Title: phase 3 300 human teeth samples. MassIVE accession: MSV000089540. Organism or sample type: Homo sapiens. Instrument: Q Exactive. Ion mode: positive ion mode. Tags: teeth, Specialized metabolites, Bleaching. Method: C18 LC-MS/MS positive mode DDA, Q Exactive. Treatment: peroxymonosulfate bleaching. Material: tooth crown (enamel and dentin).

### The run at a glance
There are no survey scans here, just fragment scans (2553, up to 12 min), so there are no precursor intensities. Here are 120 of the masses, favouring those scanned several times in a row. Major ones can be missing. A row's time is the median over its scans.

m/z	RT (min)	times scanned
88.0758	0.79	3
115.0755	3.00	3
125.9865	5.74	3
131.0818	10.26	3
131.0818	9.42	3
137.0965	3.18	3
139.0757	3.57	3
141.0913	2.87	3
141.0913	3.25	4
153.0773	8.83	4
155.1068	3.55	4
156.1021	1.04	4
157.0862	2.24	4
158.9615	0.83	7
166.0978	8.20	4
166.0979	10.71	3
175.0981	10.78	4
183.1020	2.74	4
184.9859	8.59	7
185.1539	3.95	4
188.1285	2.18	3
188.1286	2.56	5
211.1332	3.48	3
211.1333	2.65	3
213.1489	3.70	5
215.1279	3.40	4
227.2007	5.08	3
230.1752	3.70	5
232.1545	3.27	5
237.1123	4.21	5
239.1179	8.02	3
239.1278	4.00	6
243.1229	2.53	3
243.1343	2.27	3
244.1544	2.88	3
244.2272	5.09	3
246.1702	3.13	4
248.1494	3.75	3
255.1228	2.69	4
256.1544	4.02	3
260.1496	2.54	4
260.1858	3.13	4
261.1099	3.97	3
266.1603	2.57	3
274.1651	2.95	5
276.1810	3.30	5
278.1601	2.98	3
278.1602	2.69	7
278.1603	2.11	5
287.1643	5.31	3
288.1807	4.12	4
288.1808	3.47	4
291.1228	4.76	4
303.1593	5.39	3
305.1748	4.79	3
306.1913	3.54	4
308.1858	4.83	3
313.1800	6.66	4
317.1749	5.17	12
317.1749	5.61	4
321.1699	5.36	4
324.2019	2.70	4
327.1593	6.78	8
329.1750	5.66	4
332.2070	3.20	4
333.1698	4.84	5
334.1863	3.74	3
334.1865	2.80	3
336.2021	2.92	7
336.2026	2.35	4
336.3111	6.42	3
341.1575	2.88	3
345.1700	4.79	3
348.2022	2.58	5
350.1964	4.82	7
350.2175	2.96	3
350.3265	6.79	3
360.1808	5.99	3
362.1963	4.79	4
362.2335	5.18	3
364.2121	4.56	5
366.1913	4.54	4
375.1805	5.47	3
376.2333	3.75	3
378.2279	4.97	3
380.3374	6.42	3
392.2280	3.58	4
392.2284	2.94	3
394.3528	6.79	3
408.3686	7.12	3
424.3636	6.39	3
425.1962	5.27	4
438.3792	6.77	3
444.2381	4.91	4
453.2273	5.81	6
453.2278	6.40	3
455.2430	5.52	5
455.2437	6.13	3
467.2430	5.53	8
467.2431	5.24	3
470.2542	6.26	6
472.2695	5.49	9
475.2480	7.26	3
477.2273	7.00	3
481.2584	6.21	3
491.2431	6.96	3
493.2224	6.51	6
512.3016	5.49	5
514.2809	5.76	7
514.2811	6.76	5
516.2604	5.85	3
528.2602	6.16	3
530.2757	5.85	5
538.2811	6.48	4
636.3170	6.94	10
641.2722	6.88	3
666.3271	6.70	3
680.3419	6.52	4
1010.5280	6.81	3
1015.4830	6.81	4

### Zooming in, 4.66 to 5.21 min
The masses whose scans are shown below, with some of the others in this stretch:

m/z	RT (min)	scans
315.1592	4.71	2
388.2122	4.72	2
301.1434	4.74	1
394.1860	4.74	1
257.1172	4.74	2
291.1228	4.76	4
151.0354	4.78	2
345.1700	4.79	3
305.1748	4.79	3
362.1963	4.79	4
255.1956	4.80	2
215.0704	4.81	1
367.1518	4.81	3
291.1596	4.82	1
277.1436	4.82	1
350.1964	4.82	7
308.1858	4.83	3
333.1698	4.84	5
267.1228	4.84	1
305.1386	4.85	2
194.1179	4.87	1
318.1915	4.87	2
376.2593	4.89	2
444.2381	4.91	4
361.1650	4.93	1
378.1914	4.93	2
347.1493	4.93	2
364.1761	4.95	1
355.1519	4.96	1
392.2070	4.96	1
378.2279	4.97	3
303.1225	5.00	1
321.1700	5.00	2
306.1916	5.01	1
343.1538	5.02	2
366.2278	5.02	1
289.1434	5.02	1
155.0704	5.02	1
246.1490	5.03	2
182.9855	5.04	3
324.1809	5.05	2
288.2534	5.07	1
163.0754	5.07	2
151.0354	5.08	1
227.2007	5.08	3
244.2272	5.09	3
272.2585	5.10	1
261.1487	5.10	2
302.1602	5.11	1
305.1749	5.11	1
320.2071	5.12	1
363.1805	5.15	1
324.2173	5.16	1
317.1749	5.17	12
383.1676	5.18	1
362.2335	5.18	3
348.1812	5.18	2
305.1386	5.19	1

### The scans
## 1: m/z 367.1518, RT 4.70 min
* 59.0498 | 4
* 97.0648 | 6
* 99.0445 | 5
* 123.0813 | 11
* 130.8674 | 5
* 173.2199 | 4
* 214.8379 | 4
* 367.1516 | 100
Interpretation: Tentative composition C20H24NaO5+. Estimated probability 0.65.
Annotated peaks: 59.0498: C3H7O+; 97.0648: C6H9O+; 99.0445: C5H7O2+; 367.1516: precursor
Candidates for C20H24O5 [M+Na]+, with the chance of each: 4-acetyloxybutyl 2-(6-methoxynaphthalen-2-yl)propanoate, COc1ccc2cc(C(C)C(=O)OCCCCOC(C)=O)ccc2c1 0.10; other 0.90

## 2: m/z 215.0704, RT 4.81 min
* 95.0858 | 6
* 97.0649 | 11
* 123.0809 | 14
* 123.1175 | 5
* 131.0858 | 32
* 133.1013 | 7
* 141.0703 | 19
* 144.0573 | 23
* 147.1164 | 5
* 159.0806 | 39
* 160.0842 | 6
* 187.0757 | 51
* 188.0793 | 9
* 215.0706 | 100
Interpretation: Ion formula C13H11O3+; adduct and structure open. Estimated probability 1.00.
Annotated peaks: 131.0858: C10H11+ (C3O3 lost); 141.0703: C11H9+ (C2H2O3 lost); 144.0573: C10H8O+•; 159.0806: C11H11O+ (C2O2 lost); 187.0757: C12H11O2+ (CO lost); 215.0706: precursor

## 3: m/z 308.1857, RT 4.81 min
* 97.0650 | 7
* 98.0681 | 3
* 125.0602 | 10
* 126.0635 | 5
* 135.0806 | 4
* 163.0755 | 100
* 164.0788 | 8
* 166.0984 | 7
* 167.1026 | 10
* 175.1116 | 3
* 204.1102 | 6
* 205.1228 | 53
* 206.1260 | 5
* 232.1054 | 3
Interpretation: Ion C17H26NO4+, likely [M+NH4]+ of C17H22O4; structure open. Estimated probability 0.74.
Annotated peaks: 97.0650: C6H9O+; 125.0602: C7H9O2+; 163.0755: C10H11O2+; 205.1228: C13H17O2+

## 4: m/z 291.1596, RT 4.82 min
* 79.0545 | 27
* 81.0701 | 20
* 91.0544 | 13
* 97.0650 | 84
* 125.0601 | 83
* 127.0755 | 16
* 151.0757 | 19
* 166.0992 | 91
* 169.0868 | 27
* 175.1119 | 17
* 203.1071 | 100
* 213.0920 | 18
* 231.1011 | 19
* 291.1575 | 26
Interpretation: Elutes with scan 3, and together they fit one molecule, C17H22O4, as [M+NH4]+ there and [M+H]+ here. So this ion is probably C17H23O4+.
Annotated peaks: 79.0545: C6H7+; 81.0701: C6H9+; 91.0544: C7H7+; 97.0650: C6H9O+; 125.0601: C7H9O2+; 127.0755: C7H11O2+; 151.0757: C9H11O2+; 166.0992: C10H14O2+•; 169.0868: C9H13O3+; 175.1119: C12H15O+; 203.1071: C13H15O2+ (C4H8O2 lost); 213.0920: C14H13O2+; 231.1011: C14H15O3+ (C3H8O lost); 291.1575: precursor

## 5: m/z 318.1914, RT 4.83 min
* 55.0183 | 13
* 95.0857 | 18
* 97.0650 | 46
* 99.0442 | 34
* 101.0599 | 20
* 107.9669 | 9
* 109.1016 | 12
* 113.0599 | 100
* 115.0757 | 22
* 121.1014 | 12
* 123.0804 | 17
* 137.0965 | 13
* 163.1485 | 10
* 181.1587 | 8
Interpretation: Ion C15H28NO6+, likely [M+NH4]+ of C15H24O6; structure open. Estimated probability 0.88.
Annotated peaks: 55.0183: C3H3O+; 95.0857: C7H11+; 97.0650: C6H9O+; 99.0442: C5H7O2+; 101.0599: C5H9O2+; 109.1016: C8H13+; 113.0599: C6H9O2+; 115.0757: C6H11O2+; 121.1014: C9H13+; 137.0965: C9H13O+; 163.1485: C12H19+; 181.1587: C12H21O+

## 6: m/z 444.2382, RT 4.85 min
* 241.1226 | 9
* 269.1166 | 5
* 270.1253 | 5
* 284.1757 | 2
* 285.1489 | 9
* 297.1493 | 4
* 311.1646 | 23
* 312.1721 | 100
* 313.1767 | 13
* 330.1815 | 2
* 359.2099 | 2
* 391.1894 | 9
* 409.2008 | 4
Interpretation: Ion C25H34NO6+, likely [M+NH4]+ of C25H30O6; structure open. Estimated probability 0.81.
Annotated peaks: 241.1226: C16H17O2+; 269.1166: C17H17O3+; 285.1489: C18H21O3+; 311.1646: C20H23O3+; 312.1721: C20H24O3+•; 391.1894: C25H27O4+ (2 H2O + NH3 lost)

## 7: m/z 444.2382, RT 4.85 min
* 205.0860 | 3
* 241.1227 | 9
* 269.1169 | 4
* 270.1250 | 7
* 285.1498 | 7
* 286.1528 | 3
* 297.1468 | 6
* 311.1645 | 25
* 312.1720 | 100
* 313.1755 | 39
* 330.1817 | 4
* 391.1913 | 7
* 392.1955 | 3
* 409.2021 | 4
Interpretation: Ion C25H34NO6+, likely [M+NH4]+ of C25H30O6; structure open. Estimated probability 0.80.
Annotated peaks: 241.1227: C16H17O2+; 285.1498: C18H21O3+; 311.1645: C20H23O3+; 312.1720: C20H24O3+•; 391.1913: C25H27O4+ (2 H2O + NH3 lost)

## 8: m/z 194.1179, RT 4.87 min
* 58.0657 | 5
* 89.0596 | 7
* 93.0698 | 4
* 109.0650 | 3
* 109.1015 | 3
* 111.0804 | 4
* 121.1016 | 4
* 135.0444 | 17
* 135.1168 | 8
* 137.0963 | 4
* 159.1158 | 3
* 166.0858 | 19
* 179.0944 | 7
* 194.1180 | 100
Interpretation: Ion formula C11H16NO2+; adduct and structure open. Estimated probability 0.97.
Annotated peaks: 58.0657: C3H8N+; 93.0698: C7H9+; 109.0650: C7H9O+ (C4H7NO lost); 109.1015: C8H13+ (C3H3NO2 lost); 111.0804: C7H11O+ (C4H5NO lost); 121.1016: C9H13+ (C2H3NO2 lost); 135.0444: C8H7O2+ (C3H9N lost); 135.1168: C10H15+ (CHNO2 lost); 137.0963: C9H13O+ (C2H3NO lost); 166.0858: C9H12NO2+ (C2H4 lost); 179.0944: C10H13NO2+•; 194.1180: precursor
Candidates for C11H17NO3 [M+H-H2O]+, with the chance of each: 4-[2-[ethyl(methyl)amino]-1-hydroxyethyl]benzene-1,2-diol, CCN(C)CC(O)c1ccc(O)c(O)c1 (in silico) 0.11; isoproterenol, CC(C)NCC(O)c1ccc(O)c(O)c1 0.05; other 0.84

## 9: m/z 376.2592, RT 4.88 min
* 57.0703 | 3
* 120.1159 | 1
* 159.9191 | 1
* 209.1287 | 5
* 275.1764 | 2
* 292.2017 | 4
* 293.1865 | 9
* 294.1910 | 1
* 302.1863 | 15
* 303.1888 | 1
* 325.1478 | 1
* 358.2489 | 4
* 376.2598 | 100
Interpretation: Ion formula C21H34N3O3+; adduct and structure open. Estimated probability 0.93. Likely class: Benzene and substituted derivatives.
Annotated peaks: 57.0703: C4H9+; 209.1287: C11H17N2O2+; 275.1764: C16H23N2O2+; 292.2017: C16H26N3O2+ (C5H8O lost); 293.1865: C16H25N2O3+ (C5H9N lost); 302.1863: C17H24N3O2+ (C4H10O lost); 358.2489: C21H32N3O2+ (H2O lost); 376.2598: precursor

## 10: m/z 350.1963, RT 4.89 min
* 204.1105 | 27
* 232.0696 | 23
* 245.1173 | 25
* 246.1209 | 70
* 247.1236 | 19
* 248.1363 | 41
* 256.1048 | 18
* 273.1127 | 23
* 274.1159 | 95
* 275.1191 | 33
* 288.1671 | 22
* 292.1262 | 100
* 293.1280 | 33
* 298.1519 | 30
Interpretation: Ion formula C19H28NO5+; adduct and structure open. A better scan would help confirm this. Some main peaks are unassigned, so the spectrum may be mixed.

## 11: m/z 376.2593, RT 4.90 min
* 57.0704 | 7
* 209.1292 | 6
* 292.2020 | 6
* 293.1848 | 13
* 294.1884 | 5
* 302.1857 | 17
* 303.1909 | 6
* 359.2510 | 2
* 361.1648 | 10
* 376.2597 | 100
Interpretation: Ion C21H34N3O3+, likely [M+H]+ of C21H33N3O3; structure open. A better scan would help confirm this. Estimated probability 0.90.
Annotated peaks: 57.0704: C4H9+; 209.1292: C11H17N2O2+; 292.2020: C16H26N3O2+ (C5H8O lost); 302.1857: C17H24N3O2+ (C4H10O lost); 376.2597: precursor
Candidates for C21H33N3O3 [M+H]+, with the chance of each: CC(C)(C)C(=O)Nc1cc(NC(=O)C(C)(C)C)cc(NC(=O)C(C)(C)C)c1 0.45; N-[3,5-bis(2-methylbutanoylamino)phenyl]-2-methylbutanamide, CCC(C)C(=O)Nc1cc(NC(=O)C(C)CC)cc(NC(=O)C(C)CC)c1 0.08; CC(C)(C)C(=O)Nc1ccc(NC(=O)C(C)(C)C)c(NC(=O)C(C)(C)C)c1 0.03; other 0.44

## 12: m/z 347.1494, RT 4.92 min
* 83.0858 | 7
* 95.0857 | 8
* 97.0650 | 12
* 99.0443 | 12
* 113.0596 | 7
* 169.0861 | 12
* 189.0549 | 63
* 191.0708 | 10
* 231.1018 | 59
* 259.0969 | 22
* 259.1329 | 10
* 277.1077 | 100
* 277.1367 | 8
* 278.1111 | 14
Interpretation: Tentatively Atripliciolide isobutyrate, 4, 15-iso, C=C1CC2OC(=O)C(=C)C2C(OC(=O)C(C)C)CC2(C)OC1=CC2=O or a related isomer (C19H22O6, [M+H]+). Estimated probability 0.57.
Annotated peaks: 83.0858: C6H11+; 95.0857: C7H11+; 97.0650: C6H9O+; 99.0443: C5H7O2+; 113.0596: C6H9O2+; 169.0861: C9H13O3+; 189.0549: C11H9O3+; 191.0708: C11H11O3+; 231.1018: C14H15O3+; 259.0969: C15H15O4+ (C4H8O2 lost); 259.1329: C16H19O3+ (C3H4O3 lost); 277.1077: C15H17O5+ (C4H6O lost)

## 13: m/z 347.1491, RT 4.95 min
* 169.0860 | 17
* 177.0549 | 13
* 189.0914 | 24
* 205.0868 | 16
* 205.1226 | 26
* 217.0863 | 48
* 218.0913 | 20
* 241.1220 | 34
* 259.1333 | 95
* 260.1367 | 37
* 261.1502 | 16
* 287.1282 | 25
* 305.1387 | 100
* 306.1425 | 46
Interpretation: Ion formula C19H23O6+; adduct and structure open. Estimated probability 1.00.
Annotated peaks: 169.0860: C9H13O3+; 177.0549: C10H9O3+; 189.0914: C12H13O2+; 205.0868: C12H13O3+; 205.1226: C13H17O2+; 217.0863: C13H13O3+; 241.1220: C16H17O2+; 259.1333: C16H19O3+ (C3H4O3 lost); 261.1502: C16H21O3+ (C3H2O3 lost); 287.1282: C17H19O4+ (C2H4O2 lost); 305.1387: C17H21O5+ (C2H2O lost)

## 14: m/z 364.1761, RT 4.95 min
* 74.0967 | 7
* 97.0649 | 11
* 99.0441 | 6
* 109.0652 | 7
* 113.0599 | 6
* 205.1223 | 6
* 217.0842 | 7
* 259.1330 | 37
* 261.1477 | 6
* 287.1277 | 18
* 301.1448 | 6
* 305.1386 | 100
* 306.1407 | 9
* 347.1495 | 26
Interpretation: Elutes with scan 12, and together they fit one molecule, C19H22O6, as [M+H]+ there and [M+NH4]+ here. That would make the ion C19H26NO6+.
Annotated peaks: 97.0649: C6H9O+; 99.0441: C5H7O2+; 109.0652: C7H9O+; 113.0599: C6H9O2+; 205.1223: C13H17O2+; 259.1330: C16H19O3+; 261.1477: C16H21O3+; 287.1277: C17H19O4+ (C2H7NO2 lost); 301.1448: C18H21O4+ (CH5NO2 lost); 305.1386: C17H21O5+ (C2H5NO lost); 347.1495: C19H23O6+ (NH3 lost)

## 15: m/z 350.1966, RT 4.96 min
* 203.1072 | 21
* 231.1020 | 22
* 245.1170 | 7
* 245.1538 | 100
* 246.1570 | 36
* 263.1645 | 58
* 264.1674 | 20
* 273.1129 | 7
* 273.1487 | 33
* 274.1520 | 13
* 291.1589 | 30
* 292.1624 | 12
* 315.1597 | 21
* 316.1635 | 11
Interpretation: Ion C19H28NO5+, likely [M+NH4]+ of C19H24O5; structure open. Estimated probability 0.76.
Annotated peaks: 203.1072: C13H15O2+; 231.1020: C14H15O3+; 245.1170: C15H17O3+; 245.1538: C16H21O2+; 263.1645: C16H23O3+ (C3H5NO2 lost); 273.1129: C16H17O4+; 273.1487: C17H21O3+ (C2H7NO2 lost); 291.1589: C17H23O4+ (C2H5NO lost); 315.1597: C19H23O4+ (H2O + NH3 lost)

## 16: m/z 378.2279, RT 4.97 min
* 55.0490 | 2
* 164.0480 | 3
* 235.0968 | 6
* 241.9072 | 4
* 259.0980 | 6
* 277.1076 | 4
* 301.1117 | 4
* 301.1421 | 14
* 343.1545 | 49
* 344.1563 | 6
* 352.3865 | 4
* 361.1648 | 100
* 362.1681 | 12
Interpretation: Ion formula C21H32NO5+; adduct and structure open. A better scan would help confirm this. Some main peaks are unassigned, so the spectrum may be mixed.

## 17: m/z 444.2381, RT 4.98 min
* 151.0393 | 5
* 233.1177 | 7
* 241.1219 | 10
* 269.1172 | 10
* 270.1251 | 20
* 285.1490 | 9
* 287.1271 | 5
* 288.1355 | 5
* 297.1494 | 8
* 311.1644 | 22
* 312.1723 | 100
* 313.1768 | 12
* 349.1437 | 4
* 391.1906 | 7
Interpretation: Ion C25H34NO6+, likely [M+NH4]+ of C25H30O6; structure open. Estimated probability 0.80.
Annotated peaks: 151.0393: C8H7O3+; 233.1177: C14H17O3+; 241.1219: C16H17O2+; 269.1172: C17H17O3+; 270.1251: C17H18O3+•; 285.1490: C18H21O3+; 287.1271: C17H19O4+; 297.1494: C19H21O3+; 311.1644: C20H23O3+; 312.1723: C20H24O3+•; 349.1437: C22H21O4+; 391.1906: C25H27O4+ (2 H2O + NH3 lost)

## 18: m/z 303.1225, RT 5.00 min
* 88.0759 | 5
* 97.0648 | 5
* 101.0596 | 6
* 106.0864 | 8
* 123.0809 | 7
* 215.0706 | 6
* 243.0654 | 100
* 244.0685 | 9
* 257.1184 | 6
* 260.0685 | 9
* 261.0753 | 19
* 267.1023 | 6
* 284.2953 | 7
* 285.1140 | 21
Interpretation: Ion formula C17H19O5+; adduct and structure open. Estimated probability 1.00.
Annotated peaks: 97.0648: C6H9O+; 101.0596: C5H9O2+; 215.0706: C13H11O3+ (C4H8O2 lost); 243.0654: C14H11O4+ (C3H8O lost); 257.1184: C16H17O3+ (CH2O2 lost); 261.0753: C14H13O5+ (C3H6 lost); 267.1023: C17H15O3+ (2 H2O lost); 285.1140: C17H17O4+ (H2O lost)

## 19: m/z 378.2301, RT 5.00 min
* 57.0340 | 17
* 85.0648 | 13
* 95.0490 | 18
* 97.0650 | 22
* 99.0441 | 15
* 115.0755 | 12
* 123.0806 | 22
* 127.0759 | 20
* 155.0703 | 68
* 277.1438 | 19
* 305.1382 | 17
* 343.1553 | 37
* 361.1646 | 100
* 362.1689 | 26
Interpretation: Tentative composition C21H32NO5+. A better scan would help confirm this. Estimated probability 0.83.
Annotated peaks: 57.0340: C3H5O+; 85.0648: C5H9O+; 95.0490: C6H7O+; 97.0650: C6H9O+; 99.0441: C5H7O2+; 115.0755: C6H11O2+; 127.0759: C7H11O2+; 155.0703: C8H11O3+; 277.1438: C16H21O4+; 305.1382: C17H21O5+ (C4H11N lost)

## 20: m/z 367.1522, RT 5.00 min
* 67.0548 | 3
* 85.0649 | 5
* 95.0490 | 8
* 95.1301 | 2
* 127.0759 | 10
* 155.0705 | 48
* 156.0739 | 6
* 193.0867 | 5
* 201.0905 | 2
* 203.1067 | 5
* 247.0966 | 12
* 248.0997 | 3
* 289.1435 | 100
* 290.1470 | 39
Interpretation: Tentative composition C20H24NaO5+. This ion alone may not settle the call. Estimated probability 0.70.
Annotated peaks: 85.0649: C5H9O+; 95.0490: C6H7O+; 127.0759: C7H11O2+; 155.0705: C8H11O3+; 193.0867: C11H13O3+; 203.1067: C13H15O2+; 247.0966: C14H15O4+; 289.1435: C17H21O4+ (C3H3NaO lost)

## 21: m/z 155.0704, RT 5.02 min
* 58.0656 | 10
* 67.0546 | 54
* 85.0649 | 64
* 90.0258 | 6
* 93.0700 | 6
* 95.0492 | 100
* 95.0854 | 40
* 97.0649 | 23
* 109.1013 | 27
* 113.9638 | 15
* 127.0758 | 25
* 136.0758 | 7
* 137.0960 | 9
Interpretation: Ion formula C8H11O3+; adduct and structure open. Estimated probability 1.00.
Annotated peaks: 67.0546: C5H7+ (C3H4O3 lost); 85.0649: C5H9O+ (C3H2O2 lost); 93.0700: C7H9+ (CH2O3 lost); 95.0492: C6H7O+ (C2H4O2 lost); 97.0649: C6H9O+ (C2H2O2 lost); 127.0758: C7H11O2+ (CO lost)

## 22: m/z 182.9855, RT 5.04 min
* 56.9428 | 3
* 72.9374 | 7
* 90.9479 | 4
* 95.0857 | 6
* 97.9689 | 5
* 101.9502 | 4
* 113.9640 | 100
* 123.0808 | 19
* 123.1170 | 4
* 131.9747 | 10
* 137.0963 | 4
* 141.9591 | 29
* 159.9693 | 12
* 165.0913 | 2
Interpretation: Likely inorganic or metal-containing ion. Estimated probability 0.80.

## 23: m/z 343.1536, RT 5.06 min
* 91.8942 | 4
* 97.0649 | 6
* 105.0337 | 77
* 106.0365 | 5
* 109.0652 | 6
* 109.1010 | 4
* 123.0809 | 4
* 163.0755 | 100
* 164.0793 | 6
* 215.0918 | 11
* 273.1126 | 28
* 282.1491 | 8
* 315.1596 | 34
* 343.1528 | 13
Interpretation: Likely Di(propylene glycol) dibenzoate, CC(COCC(C)OC(=O)c1ccccc1)OC(=O)c1ccccc1 or a close isomer (C20H22O5, [M+H]+). Estimated probability 0.77.
Annotated peaks: 97.0649: C6H9O+; 105.0337: C7H5O+; 109.0652: C7H9O+; 109.1010: C8H13+; 163.0755: C10H11O2+; 215.0918: C10H15O5+; 273.1126: C16H17O4+ (C4H6O lost); 315.1596: C19H23O4+ (CO lost); 343.1528: precursor
Candidates for C20H22O5 [M+H]+, with the chance of each: Di(propylene glycol) dibenzoate, CC(COCC(C)OC(=O)c1ccccc1)OC(=O)c1ccccc1 0.27; 2-(2-benzoyloxypropoxy)propyl benzoate, CC(COC(=O)c1ccccc1)OCC(C)OC(=O)c1ccccc1 0.13; 3-(3-benzoyloxypropoxy)propyl benzoate, O=C(OCCCOCCCOC(=O)c1ccccc1)c1ccccc1 0.06; other 0.54

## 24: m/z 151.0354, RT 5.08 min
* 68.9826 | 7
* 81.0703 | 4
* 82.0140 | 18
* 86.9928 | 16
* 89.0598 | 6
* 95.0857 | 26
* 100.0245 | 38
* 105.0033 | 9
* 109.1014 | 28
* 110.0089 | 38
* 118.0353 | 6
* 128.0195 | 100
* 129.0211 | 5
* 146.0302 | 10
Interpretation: Likely magnesium adduct ion: MgC5H7N2O2+. Estimated probability 0.79.

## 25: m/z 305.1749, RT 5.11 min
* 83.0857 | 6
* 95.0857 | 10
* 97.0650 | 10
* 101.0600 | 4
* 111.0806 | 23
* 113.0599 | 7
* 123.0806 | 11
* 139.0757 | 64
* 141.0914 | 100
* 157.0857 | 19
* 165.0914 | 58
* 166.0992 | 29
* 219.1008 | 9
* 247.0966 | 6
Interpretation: Ion C18H25O4+, likely [M+H]+ of C18H24O4; structure open. Estimated probability 0.78.
Annotated peaks: 83.0857: C6H11+; 95.0857: C7H11+; 97.0650: C6H9O+; 101.0600: C5H9O2+; 111.0806: C7H11O+; 113.0599: C6H9O2+; 139.0757: C8H11O2+; 141.0914: C8H13O2+; 157.0857: C8H13O3+; 165.0914: C10H13O2+; 166.0992: C10H14O2+•; 219.1008: C13H15O3+ (C5H10O lost); 247.0966: C14H15O4+ (C4H10 lost)

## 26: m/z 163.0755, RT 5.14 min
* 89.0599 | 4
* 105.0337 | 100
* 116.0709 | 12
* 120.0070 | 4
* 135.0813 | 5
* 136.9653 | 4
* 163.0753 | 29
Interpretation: Ion C10H11O2+, likely [M+H]+ of C10H10O2; structure open. A better scan would help confirm this. Estimated probability 0.82.
Annotated peaks: 105.0337: C7H5O+ (C3H6O lost); 135.0813: C9H11O+ (CO lost); 163.0753: precursor
Candidates for C10H10O2 [M+H]+, with the chance of each: Allyl benzoate, C=CCOC(=O)c1ccccc1 0.23; 1-hexa-1,3,5-triynoxybutan-2-ol, C#CC#CC#COCC(O)CC 0.08; 1-(7-methoxycyclohepta-1,3,4,6-tetraen-1-yl)ethanone, COC1=CC=C=CC=C1C(C)=O 0.08; other 0.61

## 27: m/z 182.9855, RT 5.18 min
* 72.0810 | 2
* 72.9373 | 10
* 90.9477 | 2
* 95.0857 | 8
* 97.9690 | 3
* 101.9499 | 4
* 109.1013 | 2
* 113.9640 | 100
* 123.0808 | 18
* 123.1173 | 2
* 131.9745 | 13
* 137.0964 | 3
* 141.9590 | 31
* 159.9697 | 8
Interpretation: Likely inorganic or metal-containing ion. Estimated probability 0.80.

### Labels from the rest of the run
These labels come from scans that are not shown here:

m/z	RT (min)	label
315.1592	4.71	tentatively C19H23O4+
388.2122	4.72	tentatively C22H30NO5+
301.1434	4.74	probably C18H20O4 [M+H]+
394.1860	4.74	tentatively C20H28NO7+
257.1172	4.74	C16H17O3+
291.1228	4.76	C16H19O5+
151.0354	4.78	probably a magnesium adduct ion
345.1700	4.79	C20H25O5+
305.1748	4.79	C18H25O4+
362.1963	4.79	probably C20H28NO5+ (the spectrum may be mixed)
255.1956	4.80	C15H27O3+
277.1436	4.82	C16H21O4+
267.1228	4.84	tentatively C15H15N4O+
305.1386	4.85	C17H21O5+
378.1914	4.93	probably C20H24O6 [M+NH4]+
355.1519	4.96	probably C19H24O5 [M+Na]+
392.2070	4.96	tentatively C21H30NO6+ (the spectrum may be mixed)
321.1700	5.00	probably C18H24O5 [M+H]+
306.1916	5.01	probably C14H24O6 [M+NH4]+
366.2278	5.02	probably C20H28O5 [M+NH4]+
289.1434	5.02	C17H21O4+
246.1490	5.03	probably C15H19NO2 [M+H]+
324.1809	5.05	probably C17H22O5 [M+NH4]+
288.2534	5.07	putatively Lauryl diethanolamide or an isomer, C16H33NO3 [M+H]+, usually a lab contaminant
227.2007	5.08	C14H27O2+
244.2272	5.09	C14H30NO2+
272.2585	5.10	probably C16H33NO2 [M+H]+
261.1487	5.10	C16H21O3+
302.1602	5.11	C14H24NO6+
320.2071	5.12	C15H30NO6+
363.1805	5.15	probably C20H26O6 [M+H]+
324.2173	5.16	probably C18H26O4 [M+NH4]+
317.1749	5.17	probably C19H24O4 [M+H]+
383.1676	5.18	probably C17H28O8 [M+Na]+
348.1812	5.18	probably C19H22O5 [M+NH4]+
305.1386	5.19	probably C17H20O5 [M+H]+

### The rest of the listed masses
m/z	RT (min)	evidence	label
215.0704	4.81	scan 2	C13H11O3+
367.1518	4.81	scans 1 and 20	tentatively C20H24NaO5+
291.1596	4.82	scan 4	probably C17H22O4 [M+H]+
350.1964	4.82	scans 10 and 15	probably C19H24O5 [M+NH4]+
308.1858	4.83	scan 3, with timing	probably [M+NH4]+ of the molecule that gives 291.1596 (C17H22O4)
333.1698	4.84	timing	probably [M+H]+ of the molecule that gives 350.1964 (C19H24O5)
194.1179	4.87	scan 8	C11H16NO2+
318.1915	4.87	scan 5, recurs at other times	probably C15H24O6 [M+NH4]+ (perhaps background, or a peak's tail)
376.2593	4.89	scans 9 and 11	probably C21H33N3O3 [M+H]+
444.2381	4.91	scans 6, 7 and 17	probably C25H30O6 [M+NH4]+
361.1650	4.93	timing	probably [M+H]+ of the molecule that gives 378.1914 (C20H24O6)
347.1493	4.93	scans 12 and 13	tentatively Atripliciolide isobutyrate, 4, 15-iso or an isomer, C19H22O6 [M+H]+
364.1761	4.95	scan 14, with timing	probably [M+NH4]+ of the molecule that gives 347.1493 (tentatively Atripliciolide isobutyrate, 4, 15-iso or an isomer)
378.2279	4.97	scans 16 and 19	probably C21H32NO5+ (the spectrum may be mixed)
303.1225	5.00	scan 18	C17H19O5+
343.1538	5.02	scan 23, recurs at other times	likely Di(propylene glycol) dibenzoate or an isomer, C20H22O5 [M+H]+, usually a lab contaminant (perhaps background, or a peak's tail)
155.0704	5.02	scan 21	C8H11O3+
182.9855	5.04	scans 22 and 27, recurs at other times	probably an inorganic or metal-containing ion (perhaps background, or a peak's tail)
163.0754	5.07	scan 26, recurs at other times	probably C10H10O2 [M+H]+ (perhaps background, or a peak's tail)
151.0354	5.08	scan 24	probably a magnesium adduct ion
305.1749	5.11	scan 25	probably C18H24O4 [M+H]+
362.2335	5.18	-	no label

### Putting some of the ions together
- At 4.82 min, 2 masses probably come from one molecule, C17H22O4: 291.1596 [M+H]+ and 308.1858 [M+NH4]+.
- At 4.82 min, 2 masses probably come from one molecule, C19H24O5: 350.1964 [M+NH4]+ and 333.1698 [M+H]+.
- At 4.93 min, 2 masses probably come from one molecule, C20H24O6: 378.1914 [M+NH4]+ and 361.1650 [M+H]+.
- At 4.93 min, 2 masses probably come from one molecule, tentatively Atripliciolide isobutyrate, 4, 15-iso or an isomer (C19H22O6): 347.1493 [M+H]+ and 364.1761 [M+NH4]+.